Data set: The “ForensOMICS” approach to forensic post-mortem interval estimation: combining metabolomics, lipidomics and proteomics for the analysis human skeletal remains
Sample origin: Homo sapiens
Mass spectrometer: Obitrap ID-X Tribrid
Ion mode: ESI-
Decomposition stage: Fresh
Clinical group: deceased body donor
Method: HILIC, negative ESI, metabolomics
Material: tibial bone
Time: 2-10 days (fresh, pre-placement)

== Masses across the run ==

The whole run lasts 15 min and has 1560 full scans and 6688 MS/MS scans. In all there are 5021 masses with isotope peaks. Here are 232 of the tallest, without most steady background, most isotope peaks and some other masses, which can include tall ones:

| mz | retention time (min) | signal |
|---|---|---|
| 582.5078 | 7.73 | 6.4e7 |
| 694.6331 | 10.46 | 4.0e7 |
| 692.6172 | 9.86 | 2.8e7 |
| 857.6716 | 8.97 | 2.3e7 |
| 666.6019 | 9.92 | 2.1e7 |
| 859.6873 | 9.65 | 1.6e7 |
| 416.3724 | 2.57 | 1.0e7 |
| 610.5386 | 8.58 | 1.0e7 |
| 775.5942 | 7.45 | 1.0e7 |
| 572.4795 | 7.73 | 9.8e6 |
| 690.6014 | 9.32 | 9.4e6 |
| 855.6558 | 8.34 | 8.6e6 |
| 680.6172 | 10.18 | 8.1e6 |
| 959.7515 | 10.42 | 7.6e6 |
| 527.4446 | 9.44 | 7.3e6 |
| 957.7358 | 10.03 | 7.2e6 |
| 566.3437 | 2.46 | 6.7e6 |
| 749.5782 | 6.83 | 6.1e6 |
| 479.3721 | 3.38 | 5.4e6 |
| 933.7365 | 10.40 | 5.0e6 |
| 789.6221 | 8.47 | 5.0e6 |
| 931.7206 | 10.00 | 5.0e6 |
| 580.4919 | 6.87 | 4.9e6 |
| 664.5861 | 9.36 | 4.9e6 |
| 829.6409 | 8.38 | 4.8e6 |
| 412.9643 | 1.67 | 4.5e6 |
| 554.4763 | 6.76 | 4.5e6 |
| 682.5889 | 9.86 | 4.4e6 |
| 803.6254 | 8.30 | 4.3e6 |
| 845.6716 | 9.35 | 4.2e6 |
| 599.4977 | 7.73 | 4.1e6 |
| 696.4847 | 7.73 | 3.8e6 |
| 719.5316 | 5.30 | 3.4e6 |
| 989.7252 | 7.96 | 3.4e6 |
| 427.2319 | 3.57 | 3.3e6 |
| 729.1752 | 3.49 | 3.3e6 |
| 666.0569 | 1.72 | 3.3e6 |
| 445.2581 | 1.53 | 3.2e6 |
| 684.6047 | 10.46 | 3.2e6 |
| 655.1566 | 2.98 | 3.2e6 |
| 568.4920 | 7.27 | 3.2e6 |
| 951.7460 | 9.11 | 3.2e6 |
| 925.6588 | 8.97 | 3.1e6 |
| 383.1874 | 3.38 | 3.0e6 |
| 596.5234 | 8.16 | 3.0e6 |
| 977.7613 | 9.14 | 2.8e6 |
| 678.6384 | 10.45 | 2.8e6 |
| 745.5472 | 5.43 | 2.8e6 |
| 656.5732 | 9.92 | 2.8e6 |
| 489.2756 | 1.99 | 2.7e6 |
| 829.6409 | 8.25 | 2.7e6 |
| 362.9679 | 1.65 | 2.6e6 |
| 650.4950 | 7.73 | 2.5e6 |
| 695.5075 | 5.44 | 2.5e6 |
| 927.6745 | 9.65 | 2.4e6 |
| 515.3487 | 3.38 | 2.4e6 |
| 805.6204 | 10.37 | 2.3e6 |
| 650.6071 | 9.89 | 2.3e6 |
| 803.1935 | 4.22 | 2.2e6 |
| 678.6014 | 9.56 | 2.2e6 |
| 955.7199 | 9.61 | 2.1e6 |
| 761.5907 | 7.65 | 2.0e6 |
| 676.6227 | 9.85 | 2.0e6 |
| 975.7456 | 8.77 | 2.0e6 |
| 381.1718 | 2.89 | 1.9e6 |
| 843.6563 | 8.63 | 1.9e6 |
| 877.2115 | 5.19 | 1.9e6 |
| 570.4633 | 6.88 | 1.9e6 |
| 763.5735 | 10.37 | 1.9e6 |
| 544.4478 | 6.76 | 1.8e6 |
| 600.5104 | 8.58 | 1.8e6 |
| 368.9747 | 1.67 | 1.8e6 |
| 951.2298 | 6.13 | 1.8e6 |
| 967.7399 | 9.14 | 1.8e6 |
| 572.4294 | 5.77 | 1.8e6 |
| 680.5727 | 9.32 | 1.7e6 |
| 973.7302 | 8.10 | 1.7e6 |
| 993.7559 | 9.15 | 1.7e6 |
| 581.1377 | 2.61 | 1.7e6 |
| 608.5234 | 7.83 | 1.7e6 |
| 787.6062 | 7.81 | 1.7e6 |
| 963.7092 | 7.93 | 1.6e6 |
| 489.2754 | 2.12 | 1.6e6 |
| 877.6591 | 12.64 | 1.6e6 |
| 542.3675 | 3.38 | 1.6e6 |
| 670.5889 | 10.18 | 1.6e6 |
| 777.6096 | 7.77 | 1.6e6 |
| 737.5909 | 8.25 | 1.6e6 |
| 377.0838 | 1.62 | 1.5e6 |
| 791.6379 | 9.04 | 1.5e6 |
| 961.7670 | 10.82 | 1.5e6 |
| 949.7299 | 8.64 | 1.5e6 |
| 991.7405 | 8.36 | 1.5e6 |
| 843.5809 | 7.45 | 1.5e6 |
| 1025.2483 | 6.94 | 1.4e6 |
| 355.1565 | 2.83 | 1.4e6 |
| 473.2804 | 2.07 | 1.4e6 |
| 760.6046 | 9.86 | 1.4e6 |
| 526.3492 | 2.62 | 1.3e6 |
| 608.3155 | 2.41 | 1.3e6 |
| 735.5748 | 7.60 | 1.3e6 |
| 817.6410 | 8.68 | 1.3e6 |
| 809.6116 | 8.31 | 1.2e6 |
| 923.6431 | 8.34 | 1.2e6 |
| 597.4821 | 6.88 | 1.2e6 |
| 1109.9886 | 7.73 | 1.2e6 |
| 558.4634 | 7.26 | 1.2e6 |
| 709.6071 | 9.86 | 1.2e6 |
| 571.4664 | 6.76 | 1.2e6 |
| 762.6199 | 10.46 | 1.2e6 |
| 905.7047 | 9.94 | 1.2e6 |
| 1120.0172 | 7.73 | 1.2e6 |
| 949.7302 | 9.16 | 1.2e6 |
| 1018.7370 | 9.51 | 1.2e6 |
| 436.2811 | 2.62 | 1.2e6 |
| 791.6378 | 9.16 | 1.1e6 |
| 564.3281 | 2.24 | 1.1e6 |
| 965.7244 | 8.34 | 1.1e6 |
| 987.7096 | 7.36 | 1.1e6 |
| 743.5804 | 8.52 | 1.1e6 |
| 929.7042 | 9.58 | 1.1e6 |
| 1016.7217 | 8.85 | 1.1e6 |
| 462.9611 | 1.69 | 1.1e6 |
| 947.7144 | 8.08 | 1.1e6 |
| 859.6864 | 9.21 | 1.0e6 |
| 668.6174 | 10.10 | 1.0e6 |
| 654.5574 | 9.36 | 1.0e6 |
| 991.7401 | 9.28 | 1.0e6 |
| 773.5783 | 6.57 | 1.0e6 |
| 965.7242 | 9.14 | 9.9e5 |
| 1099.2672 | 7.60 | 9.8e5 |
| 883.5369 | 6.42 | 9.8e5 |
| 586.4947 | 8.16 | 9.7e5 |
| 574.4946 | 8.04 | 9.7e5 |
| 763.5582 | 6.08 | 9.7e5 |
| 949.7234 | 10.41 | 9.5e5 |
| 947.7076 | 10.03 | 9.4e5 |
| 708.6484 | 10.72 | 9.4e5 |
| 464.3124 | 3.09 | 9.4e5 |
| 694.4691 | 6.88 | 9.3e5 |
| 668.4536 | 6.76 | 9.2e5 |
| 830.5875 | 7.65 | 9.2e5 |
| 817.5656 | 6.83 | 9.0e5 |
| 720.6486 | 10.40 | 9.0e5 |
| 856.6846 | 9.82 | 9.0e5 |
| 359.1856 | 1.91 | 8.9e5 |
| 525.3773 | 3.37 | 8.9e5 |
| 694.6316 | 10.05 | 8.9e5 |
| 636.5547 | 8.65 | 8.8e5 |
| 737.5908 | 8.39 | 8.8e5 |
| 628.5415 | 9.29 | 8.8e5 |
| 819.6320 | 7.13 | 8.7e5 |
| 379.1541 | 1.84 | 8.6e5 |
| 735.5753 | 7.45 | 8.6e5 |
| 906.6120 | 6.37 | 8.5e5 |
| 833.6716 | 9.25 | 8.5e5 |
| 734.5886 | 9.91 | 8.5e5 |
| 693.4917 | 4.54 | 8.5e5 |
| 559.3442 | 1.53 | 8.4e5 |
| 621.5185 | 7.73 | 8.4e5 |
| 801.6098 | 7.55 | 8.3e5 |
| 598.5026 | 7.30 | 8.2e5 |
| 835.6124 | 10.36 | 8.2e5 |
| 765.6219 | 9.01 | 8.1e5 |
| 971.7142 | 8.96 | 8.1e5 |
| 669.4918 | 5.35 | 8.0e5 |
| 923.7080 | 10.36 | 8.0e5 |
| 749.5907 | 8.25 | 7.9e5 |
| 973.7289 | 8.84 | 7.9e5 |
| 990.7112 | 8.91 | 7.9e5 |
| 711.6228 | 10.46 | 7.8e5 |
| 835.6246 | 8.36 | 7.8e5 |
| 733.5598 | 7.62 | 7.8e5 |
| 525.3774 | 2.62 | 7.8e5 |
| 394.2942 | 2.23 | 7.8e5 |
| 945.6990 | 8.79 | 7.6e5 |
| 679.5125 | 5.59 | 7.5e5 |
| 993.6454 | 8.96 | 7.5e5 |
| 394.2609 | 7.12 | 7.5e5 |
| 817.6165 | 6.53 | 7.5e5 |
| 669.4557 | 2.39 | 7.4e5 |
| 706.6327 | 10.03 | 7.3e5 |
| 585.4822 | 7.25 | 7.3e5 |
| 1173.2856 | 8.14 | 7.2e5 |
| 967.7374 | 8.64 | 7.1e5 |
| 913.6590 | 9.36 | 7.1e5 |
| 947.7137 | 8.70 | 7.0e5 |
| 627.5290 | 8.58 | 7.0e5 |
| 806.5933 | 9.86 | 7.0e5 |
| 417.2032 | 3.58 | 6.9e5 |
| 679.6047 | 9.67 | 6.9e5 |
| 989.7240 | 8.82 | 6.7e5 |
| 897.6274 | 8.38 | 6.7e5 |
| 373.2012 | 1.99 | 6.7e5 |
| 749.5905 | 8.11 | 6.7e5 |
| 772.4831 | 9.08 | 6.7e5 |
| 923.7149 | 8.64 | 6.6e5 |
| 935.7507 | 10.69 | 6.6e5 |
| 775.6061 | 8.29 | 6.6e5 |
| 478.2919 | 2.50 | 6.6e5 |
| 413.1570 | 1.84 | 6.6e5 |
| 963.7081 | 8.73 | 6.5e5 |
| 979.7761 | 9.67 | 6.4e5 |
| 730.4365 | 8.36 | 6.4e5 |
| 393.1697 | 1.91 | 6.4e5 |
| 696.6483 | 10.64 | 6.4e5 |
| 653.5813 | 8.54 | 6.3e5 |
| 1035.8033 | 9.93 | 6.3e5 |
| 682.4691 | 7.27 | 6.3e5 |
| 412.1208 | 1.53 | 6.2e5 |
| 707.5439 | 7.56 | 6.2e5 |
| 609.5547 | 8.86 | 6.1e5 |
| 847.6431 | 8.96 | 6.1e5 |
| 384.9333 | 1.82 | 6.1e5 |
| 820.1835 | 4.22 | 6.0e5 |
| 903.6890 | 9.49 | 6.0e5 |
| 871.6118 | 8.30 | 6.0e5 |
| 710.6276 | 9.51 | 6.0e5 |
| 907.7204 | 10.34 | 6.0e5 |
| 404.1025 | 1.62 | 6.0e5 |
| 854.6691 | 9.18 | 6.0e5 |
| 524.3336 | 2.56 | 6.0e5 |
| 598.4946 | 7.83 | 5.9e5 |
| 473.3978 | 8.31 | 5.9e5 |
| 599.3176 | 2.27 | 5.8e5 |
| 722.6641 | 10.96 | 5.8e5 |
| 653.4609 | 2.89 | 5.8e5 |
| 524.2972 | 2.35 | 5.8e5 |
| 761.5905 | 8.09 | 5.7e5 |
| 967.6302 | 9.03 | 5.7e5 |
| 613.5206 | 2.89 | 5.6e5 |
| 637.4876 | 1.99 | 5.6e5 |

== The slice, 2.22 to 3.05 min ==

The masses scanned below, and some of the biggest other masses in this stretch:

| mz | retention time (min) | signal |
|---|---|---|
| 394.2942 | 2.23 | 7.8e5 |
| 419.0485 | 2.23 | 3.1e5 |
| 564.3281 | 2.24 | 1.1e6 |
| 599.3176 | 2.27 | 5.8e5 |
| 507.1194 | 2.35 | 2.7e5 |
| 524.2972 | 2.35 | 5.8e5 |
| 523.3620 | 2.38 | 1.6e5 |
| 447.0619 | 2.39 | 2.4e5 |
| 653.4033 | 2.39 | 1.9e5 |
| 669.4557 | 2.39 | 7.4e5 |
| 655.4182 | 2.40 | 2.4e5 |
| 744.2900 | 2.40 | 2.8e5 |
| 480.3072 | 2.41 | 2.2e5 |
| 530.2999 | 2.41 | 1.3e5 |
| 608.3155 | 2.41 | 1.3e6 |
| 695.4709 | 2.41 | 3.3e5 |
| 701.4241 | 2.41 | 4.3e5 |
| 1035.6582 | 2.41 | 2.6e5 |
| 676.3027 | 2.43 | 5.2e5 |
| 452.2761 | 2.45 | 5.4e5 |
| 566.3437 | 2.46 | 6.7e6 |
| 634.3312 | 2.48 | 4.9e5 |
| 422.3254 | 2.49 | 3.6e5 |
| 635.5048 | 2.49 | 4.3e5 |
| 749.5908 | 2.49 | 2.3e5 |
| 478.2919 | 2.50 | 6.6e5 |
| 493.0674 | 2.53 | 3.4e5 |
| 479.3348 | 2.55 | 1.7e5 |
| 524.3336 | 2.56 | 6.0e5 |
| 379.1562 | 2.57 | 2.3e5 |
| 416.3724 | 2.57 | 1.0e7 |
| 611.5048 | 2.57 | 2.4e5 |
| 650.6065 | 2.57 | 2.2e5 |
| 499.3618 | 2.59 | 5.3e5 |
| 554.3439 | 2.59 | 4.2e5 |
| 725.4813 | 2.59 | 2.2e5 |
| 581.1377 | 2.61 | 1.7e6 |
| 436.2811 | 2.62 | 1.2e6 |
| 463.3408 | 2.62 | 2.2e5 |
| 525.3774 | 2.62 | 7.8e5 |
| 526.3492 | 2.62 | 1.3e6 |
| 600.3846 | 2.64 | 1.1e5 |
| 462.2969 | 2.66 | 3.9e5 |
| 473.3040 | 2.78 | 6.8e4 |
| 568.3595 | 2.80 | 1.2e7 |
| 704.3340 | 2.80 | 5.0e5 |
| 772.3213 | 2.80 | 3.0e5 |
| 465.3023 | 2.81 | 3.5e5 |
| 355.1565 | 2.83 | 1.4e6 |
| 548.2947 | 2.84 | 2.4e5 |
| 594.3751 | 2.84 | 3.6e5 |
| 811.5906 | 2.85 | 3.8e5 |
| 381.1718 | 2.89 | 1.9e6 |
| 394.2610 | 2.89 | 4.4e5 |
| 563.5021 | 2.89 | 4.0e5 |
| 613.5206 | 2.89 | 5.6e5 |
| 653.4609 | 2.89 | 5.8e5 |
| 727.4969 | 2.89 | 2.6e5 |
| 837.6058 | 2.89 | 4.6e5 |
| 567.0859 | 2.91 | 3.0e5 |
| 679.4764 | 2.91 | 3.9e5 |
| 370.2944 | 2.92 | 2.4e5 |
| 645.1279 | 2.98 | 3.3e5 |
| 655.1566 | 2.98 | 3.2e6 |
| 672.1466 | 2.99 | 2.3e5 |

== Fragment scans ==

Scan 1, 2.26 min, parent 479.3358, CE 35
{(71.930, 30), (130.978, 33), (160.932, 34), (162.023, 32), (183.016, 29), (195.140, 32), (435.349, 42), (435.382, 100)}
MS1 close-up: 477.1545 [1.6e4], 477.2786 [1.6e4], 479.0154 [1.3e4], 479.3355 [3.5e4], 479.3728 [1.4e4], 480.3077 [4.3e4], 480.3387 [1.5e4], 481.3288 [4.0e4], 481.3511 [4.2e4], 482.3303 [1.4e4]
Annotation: Best ion formula, uncertain: C28H47O6-. A better scan would help confirm this. Some main peaks are unassigned, so the spectrum may be mixed.

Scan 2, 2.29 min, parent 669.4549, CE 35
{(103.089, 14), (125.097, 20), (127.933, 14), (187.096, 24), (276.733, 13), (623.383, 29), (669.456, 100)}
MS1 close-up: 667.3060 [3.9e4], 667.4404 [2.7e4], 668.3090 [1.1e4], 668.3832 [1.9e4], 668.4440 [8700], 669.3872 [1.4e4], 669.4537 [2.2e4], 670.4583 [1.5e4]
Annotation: Composition C37H65O10-; not identified further. A better scan would help confirm this.

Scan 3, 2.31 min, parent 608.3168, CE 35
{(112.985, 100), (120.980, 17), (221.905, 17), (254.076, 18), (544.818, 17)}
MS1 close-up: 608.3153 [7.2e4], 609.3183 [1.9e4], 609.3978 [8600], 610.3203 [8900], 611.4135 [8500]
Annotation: Best ion formula, uncertain: C26H52NNaO11P-. Another ion of the same compound would help confirm this.
Peaks:
254.076 C6H18NNaO6P-
112.985 C2H2NaO4-

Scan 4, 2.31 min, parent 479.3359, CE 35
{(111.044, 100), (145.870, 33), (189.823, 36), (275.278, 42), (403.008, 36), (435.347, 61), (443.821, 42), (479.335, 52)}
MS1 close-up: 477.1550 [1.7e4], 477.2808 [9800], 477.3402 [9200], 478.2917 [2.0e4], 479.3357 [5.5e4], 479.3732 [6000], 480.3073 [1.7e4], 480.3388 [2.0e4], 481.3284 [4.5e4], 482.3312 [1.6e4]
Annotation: Composition C28H47O6-; not identified further. A better scan would help confirm this.

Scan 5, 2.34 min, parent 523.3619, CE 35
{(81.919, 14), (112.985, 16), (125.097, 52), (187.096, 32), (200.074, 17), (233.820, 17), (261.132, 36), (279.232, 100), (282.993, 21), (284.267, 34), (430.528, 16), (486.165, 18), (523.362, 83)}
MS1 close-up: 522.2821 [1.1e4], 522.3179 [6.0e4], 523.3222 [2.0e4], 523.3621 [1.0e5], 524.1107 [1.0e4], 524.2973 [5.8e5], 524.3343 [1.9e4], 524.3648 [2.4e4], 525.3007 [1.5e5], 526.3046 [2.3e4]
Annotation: Best ion formula, uncertain: C30H51O7-. Another ion of the same compound would help confirm this.
Peaks:
523.362 C30H51O7- precursor
279.232 C18H31O2-
261.132 C12H21O6-
187.096 C9H15O4-
125.097 C8H13O-

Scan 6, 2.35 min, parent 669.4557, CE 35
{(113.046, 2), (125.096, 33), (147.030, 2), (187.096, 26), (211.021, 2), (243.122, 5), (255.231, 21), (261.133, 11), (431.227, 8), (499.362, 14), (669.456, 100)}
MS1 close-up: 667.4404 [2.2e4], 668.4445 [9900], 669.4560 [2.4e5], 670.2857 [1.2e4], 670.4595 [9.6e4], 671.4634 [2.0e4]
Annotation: Best ion formula, uncertain: C37H65O10-.
Peaks:
669.456 C37H65O10- precursor
499.362 C28H51O7-
431.227 C21H35O9-
261.133 C12H21O6-
255.231 C16H31O2-
243.122 C12H19O5-
187.096 C9H15O4-
147.030 C5H7O5-
125.096 C8H13O-

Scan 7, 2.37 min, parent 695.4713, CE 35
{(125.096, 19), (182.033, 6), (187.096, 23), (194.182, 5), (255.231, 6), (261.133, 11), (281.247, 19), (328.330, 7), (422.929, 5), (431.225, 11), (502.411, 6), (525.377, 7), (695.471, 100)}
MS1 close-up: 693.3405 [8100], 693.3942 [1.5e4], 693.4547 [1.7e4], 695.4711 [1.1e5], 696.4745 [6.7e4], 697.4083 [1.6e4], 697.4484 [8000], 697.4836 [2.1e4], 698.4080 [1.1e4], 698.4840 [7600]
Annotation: Best ion formula, uncertain: C39H67O10-.
Peaks:
695.471 C39H67O10- precursor
525.377 C30H53O7-
431.225 C21H35O9-
281.247 C18H33O2-
261.133 C12H21O6-
255.231 C16H31O2-
187.096 C9H15O4-
125.096 C8H13O-

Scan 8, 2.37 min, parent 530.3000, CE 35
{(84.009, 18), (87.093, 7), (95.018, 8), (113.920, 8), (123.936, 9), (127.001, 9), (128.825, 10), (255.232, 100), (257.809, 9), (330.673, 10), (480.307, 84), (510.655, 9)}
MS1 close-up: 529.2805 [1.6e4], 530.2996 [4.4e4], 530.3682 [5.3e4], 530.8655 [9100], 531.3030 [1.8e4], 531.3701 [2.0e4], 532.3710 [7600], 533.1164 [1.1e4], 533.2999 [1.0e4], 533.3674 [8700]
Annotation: Likely the lipid LPC 16:0 (C24H50NO7P, [M+Cl]-). The spectrum may be mixed.
Peaks:
255.232 C16H31O2-
84.009 C3H2NO2-

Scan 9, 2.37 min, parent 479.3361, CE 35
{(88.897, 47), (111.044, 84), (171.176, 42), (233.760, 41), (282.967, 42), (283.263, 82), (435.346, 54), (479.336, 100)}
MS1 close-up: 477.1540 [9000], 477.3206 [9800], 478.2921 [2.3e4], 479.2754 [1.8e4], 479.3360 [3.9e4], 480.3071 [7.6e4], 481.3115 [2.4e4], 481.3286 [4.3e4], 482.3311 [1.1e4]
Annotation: Best ion formula, uncertain: C28H47O6-.
Peaks:
479.336 C28H47O6- precursor
435.346 C27H47O4- (loss of CO2)
283.263 C18H35O2-
171.176 C11H23O-
111.044 C6H7O2-

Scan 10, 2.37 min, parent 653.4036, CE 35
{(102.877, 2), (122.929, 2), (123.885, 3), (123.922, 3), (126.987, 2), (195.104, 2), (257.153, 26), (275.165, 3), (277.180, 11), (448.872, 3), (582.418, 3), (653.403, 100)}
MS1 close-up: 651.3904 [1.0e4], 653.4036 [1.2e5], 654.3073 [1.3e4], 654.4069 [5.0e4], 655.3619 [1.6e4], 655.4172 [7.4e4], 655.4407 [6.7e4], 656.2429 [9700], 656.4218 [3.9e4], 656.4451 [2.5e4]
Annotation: Ion C39H57O8-, likely [M-H]- of C39H58O8; structure open.
Possible structures for C39H58O8 [M-H]- (probability):
0.21 CC(C)(C)c1cc(C=CC(=O)OCC(CO)(CO)COC(=O)CCc2cc(C(C)(C)C)c(O)c(C(C)(C)C)c2)cc(C(C)(C)C)c1O (in silico)
0.79 not listed
Peaks:
653.403 C39H57O8- precursor
277.180 C17H25O3-
275.165 C17H23O3-
257.153 C17H21O2-
195.104 C11H15O3-

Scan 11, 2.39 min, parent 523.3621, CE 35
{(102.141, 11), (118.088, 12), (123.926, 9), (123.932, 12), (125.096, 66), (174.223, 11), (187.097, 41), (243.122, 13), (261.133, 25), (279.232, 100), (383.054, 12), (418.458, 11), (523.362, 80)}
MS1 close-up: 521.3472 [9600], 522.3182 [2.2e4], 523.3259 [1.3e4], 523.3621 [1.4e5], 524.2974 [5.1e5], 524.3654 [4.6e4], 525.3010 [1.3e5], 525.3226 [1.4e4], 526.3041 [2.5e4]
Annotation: Composition C30H51O7-; not identified further. Likely class: Glycerolipids.
Peaks:
523.362 C30H51O7- precursor
279.232 C18H31O2-
261.133 C12H21O6-
243.122 C12H19O5-
187.097 C9H15O4-
125.096 C8H13O-

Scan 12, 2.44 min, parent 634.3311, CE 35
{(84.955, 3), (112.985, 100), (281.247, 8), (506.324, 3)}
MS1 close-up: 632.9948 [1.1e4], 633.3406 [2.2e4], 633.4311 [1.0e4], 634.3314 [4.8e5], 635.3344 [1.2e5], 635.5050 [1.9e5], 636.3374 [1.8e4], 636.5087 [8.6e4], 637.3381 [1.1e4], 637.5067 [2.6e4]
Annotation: Composition C28H54NNaO11P-; not identified further. Another ion of the same compound would help confirm this.
Peaks:
112.985 C2H2NaO4-

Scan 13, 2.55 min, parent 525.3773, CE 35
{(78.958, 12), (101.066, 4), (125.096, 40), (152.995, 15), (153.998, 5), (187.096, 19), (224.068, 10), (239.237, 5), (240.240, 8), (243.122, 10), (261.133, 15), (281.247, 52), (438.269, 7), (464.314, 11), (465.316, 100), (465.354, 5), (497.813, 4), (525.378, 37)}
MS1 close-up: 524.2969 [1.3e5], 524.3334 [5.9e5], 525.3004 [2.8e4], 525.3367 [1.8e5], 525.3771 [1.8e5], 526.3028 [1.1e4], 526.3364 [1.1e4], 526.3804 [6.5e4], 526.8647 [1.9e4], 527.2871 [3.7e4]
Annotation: Composition C30H53O7-; not identified further. Likely class: Glycerolipids.
Peaks:
525.378 C30H53O7- precursor
465.354 C28H49O5- (loss of C2H4O2)
465.316 C27H45O6- (loss of C3H8O)
281.247 C18H33O2-
261.133 C12H21O6-
243.122 C12H19O5-
239.237 C16H31O-
187.096 C9H15O4-
125.096 C8H13O-

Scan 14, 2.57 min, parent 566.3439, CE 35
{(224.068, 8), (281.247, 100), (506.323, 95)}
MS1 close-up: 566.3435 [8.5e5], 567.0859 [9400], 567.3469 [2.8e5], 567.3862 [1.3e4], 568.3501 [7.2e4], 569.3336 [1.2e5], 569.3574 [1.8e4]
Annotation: Level 3: LPC 18:1 | C26H52NO7P | [M+HCOO]-.
Peaks:
506.323 C25H49NO7P- (loss of C2H4O2)
281.247 C18H33O2-
224.068 C7H15NO5P-

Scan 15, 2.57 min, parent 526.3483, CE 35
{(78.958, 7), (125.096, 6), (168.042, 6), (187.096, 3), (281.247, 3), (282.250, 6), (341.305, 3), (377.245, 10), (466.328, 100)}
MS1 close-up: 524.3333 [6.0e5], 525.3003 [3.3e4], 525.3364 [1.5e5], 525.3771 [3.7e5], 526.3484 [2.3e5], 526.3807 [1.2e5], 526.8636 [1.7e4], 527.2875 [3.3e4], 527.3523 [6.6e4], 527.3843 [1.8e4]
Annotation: Composition C25H53NO8P-; not identified further.
Peaks:
466.328 C23H49NO6P- (loss of C2H4O2)
377.245 C19H38O5P-
168.042 C4H11NO4P-
125.096 C8H13O-
78.958 O3P-

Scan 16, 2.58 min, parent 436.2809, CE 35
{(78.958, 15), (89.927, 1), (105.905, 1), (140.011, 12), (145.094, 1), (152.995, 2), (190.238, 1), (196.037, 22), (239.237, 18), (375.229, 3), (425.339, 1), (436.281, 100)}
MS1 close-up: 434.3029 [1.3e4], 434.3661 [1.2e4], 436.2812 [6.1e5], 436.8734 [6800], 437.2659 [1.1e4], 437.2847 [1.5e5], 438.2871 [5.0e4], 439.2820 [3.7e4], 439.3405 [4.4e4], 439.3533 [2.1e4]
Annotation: Composition C21H43NO6P-; not identified further. Likely class: Glycerophospholipids.
Peaks:
436.281 C21H43NO6P- precursor
375.229 C19H36O5P- (loss of C2H7NO)
239.237 C16H31O-
196.037 C5H11NO5P-
152.995 C3H6O5P-
140.011 C2H7NO4P-
78.958 O3P-

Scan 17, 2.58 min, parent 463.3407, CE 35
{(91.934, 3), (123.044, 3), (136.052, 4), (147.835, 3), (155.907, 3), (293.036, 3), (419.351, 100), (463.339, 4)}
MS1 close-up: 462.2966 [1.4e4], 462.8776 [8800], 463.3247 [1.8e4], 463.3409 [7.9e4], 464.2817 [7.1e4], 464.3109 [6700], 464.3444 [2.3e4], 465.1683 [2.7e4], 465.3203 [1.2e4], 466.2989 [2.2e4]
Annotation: Composition C28H47O5-; not identified further. Likely class: Prenol lipids.
Peaks:
463.339 C28H47O5- precursor
419.351 C27H47O3- (loss of CO2)

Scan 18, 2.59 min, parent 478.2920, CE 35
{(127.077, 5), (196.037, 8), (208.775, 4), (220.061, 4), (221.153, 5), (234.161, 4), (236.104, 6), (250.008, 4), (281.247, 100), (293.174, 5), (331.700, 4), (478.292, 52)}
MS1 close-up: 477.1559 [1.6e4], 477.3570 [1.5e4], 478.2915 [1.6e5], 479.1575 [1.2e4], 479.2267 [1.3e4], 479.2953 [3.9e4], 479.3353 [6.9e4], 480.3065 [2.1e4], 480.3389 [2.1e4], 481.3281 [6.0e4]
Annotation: Level 3: LPE 18:1 | C23H46NO7P | [M-H]-.
Peaks:
478.292 C23H45NO7P- precursor
281.247 C18H33O2-
236.104 C9H19NO4P-
221.153 C14H21O2-
196.037 C5H11NO5P-
127.077 C7H11O2-

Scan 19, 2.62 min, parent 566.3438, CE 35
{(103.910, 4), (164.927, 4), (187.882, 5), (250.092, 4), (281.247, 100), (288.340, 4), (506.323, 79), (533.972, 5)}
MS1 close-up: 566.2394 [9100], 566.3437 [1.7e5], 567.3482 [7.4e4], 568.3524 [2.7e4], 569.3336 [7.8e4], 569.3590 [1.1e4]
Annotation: LPC 18:1, C26H52NO7P, [M+HCOO]-; lysophosphatidylcholine by its class-specific fragments.
Peaks:
506.323 C25H49NO7P- (loss of C2H4O2)
281.247 C18H33O2-

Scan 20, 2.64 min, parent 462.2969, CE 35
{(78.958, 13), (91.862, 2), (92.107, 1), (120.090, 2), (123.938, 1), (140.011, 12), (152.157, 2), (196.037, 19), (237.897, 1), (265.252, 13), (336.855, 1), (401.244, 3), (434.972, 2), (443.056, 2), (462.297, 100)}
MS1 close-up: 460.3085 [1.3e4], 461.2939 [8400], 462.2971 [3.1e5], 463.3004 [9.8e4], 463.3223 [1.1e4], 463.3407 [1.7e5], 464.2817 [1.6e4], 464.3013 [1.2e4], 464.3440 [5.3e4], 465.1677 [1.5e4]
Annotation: Composition C23H45NO6P-; not identified further. Likely class: Glycerophospholipids.
Peaks:
462.297 C23H45NO6P- precursor
401.244 C21H38O5P- (loss of C2H7NO)
265.252 C18H33O-
196.037 C5H11NO5P-
140.011 C2H7NO4P-
78.958 O3P-

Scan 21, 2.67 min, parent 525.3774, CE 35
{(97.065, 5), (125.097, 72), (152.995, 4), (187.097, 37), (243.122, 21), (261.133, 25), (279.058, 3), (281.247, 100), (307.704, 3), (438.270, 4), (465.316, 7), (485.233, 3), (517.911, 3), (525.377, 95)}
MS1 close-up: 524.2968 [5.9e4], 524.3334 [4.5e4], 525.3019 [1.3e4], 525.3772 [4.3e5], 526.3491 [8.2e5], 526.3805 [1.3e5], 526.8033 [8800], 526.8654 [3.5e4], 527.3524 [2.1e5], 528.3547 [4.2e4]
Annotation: Composition C30H53O7-; not identified further. Likely class: Glycerolipids.
Peaks:
525.377 C30H53O7- precursor
465.316 C27H45O6- (loss of C3H8O)
281.247 C18H33O2-
261.133 C12H21O6-
243.122 C12H19O5-
187.097 C9H15O4-
125.097 C8H13O-
97.065 C6H9O-

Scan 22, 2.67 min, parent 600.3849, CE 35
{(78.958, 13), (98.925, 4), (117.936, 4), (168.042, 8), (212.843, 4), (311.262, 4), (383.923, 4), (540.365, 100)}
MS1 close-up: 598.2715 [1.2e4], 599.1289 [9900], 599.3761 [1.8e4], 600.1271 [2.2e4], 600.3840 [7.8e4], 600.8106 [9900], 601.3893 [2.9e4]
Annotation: Neutral losses: C2H4O2 to 540.365. Candidate ion formulas, none certain: C28H59NO10P-, score 0.27. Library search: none.

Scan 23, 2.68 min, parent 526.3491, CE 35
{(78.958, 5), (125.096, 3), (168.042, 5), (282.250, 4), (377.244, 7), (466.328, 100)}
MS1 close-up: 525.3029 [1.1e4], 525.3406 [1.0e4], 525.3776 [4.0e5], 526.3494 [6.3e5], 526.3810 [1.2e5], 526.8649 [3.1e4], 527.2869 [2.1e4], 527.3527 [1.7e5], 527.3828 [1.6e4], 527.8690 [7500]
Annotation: Ion C25H53NO8P-, likely [M+HCOO]- of C24H52NO6P; structure open. Likely class: Glycerophospholipids.
Peaks:
466.328 C23H49NO6P- (loss of C2H4O2)
377.244 C19H38O5P-
168.042 C4H11NO4P-
78.958 O3P-

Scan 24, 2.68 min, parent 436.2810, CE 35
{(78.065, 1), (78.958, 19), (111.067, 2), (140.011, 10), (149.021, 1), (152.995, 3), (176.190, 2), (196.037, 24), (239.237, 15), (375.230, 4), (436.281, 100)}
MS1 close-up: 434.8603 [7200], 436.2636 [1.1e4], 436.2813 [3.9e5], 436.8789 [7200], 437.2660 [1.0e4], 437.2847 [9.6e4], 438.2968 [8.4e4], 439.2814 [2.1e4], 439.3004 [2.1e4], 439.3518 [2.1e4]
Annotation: Composition C21H43NO6P-; not identified further. Likely class: Glycerophospholipids.
Peaks:
436.281 C21H43NO6P- precursor
375.230 C19H36O5P- (loss of C2H7NO)
239.237 C16H31O-
196.037 C5H11NO5P-
152.995 C3H6O5P-
140.011 C2H7NO4P-
78.958 O3P-

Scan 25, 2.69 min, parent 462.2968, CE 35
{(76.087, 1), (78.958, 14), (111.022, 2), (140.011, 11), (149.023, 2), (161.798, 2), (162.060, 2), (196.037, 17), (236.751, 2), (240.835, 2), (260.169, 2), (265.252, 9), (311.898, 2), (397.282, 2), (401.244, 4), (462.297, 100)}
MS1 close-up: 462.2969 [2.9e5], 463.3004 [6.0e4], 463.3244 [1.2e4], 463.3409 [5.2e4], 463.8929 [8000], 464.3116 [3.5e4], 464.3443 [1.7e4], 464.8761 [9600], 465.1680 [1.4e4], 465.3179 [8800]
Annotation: Composition C23H45NO6P-; not identified further. Likely class: Glycerophospholipids.
Peaks:
462.297 C23H45NO6P- precursor
401.244 C21H38O5P- (loss of C2H7NO)
265.252 C18H33O-
196.037 C5H11NO5P-
149.023 C8H5O3-
140.011 C2H7NO4P-
111.022 C2H8O3P-
78.958 O3P-

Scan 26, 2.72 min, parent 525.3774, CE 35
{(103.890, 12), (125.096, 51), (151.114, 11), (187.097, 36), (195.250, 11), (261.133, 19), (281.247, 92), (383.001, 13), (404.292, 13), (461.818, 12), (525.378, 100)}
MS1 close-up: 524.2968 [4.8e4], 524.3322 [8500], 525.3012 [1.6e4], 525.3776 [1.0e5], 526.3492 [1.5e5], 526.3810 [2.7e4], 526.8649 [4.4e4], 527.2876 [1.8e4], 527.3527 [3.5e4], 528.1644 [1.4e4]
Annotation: Composition C30H53O7-; not identified further. Likely class: Glycerolipids.
Peaks:
525.378 C30H53O7- precursor
281.247 C18H33O2-
261.133 C12H21O6-
187.097 C9H15O4-
125.096 C8H13O-

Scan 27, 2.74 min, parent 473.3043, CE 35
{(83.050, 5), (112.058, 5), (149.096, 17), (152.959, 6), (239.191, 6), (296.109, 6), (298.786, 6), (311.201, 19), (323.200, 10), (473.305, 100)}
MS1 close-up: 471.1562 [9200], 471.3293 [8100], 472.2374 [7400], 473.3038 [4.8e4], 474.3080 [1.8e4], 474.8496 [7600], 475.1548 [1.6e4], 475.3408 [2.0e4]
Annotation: Ion C32H41O3-, likely [M-H]- of C32H42O3; structure open. Likely class: Benzene and substituted derivatives.
Possible structures for C32H42O3 [M-H]- (probability):
0.49 CC(C)(C)c1ccc(O)c(Cc2cc(C(C)(C)C)cc(Cc3cc(C(C)(C)C)ccc3O)c2O)c1
0.09 CC(C)(C)c1ccc(Cc2cc(C(C)(C)C)cc(Cc3ccc(C(C)(C)C)cc3O)c2O)c(O)c1
0.42 not listed
Peaks:
473.305 C32H41O3- precursor
323.200 C22H27O2-
311.201 C21H27O2-
149.096 C10H13O-
83.050 C5H7O-

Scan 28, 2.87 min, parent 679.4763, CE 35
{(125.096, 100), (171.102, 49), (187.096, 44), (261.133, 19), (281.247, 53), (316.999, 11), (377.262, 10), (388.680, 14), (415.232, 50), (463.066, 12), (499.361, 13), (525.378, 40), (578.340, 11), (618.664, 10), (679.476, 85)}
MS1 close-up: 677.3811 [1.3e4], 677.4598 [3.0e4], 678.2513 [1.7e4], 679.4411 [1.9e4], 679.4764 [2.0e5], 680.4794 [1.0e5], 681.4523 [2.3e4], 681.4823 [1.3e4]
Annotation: Composition C39H67O9-; not identified further. Likely class: Glycerolipids.
Peaks:
679.476 C39H67O9- precursor
525.378 C30H53O7-
499.361 C28H51O7-
415.232 C21H35O8-
281.247 C18H33O2-
261.133 C12H21O6-
187.096 C9H15O4-
171.102 C9H15O3-
125.096 C8H13O-

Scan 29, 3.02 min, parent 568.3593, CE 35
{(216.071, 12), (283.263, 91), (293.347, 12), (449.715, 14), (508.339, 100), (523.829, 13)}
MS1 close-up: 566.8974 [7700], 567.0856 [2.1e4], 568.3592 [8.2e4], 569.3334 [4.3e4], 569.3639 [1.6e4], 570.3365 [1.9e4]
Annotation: Fragments are those of a lysophosphatidylcholine. Mass fits LPC 18:0, C26H54NO7P, as [M+HCOO]-.
Peaks:
508.339 C25H51NO7P- (loss of C2H4O2)
283.263 C18H35O2-

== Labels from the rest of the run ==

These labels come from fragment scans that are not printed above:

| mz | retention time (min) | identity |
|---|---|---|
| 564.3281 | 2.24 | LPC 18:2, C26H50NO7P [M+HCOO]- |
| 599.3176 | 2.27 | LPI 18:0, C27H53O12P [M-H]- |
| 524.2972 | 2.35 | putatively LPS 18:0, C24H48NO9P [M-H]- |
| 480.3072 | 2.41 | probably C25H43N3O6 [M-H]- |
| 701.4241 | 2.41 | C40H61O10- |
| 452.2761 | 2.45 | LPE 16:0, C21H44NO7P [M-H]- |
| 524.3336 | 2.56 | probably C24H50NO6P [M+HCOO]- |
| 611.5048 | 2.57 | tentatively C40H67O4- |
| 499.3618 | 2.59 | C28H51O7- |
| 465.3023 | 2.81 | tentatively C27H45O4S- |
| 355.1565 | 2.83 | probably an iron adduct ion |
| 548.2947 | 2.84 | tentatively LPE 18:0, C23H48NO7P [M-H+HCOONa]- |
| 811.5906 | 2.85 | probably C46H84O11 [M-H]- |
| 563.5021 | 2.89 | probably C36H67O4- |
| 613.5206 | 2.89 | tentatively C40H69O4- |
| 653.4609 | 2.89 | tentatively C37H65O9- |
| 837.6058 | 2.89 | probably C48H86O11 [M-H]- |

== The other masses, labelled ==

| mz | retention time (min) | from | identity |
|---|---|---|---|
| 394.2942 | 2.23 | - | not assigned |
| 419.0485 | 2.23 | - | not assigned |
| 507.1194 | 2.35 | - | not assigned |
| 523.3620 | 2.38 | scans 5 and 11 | tentatively C30H51O7- |
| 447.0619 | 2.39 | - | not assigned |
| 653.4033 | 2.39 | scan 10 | probably C39H58O8 [M-H]- |
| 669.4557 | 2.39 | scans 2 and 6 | probably C37H65O10- |
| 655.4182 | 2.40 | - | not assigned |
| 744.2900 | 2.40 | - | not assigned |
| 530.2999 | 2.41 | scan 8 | likely LPC 16:0, C24H50NO7P [M+Cl]- (the spectrum may be mixed) |
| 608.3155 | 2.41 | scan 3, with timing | tentatively C26H52NNaO11P-, though it may just be [M+CF3COO]- of the molecule that gives 530.2999 (likely LPC 16:0) |
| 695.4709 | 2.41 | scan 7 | tentatively C39H67O10- |
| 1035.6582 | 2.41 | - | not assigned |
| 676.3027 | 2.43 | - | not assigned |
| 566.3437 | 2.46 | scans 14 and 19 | LPC 18:1, C26H52NO7P [M+HCOO]- |
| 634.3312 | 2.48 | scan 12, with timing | probably [M+HCOO+HCOONa]- of the molecule that gives 566.3437 (LPC 18:1) |
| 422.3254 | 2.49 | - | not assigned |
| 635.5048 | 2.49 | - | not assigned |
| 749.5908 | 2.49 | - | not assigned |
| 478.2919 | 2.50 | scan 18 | LPE 18:1, C23H46NO7P [M-H]- |
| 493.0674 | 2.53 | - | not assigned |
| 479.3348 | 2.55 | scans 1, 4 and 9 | tentatively C28H47O6- (the spectrum may be mixed) |
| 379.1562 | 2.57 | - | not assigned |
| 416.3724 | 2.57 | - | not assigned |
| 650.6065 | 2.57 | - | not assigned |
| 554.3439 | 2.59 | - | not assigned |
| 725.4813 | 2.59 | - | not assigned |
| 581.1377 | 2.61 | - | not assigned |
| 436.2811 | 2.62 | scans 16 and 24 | C21H43NO6P- |
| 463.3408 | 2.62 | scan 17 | C28H47O5- |
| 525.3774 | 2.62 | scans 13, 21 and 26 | C30H53O7- |
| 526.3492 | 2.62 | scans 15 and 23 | probably C24H52NO6P [M+HCOO]- |
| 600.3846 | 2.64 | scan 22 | not assigned |
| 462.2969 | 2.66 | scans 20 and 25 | C23H45NO6P- |
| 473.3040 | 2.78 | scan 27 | probably C32H42O3 [M-H]- |
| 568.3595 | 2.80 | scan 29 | LPC 18:0, C26H54NO7P [M+HCOO]- |
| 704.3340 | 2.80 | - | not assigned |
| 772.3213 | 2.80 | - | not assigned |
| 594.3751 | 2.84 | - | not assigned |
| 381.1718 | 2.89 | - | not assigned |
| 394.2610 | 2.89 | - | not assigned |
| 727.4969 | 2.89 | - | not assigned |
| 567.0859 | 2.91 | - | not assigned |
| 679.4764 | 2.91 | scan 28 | C39H67O9- |
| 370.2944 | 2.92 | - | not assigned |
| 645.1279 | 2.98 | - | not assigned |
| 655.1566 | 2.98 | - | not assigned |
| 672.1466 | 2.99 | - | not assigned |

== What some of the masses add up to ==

- At 2.46 min, 2 masses probably come from one molecule, LPC 18:1 (C26H52NO7P): 566.3437 [M+HCOO]- and 634.3312 [M+HCOO+HCOONa]-.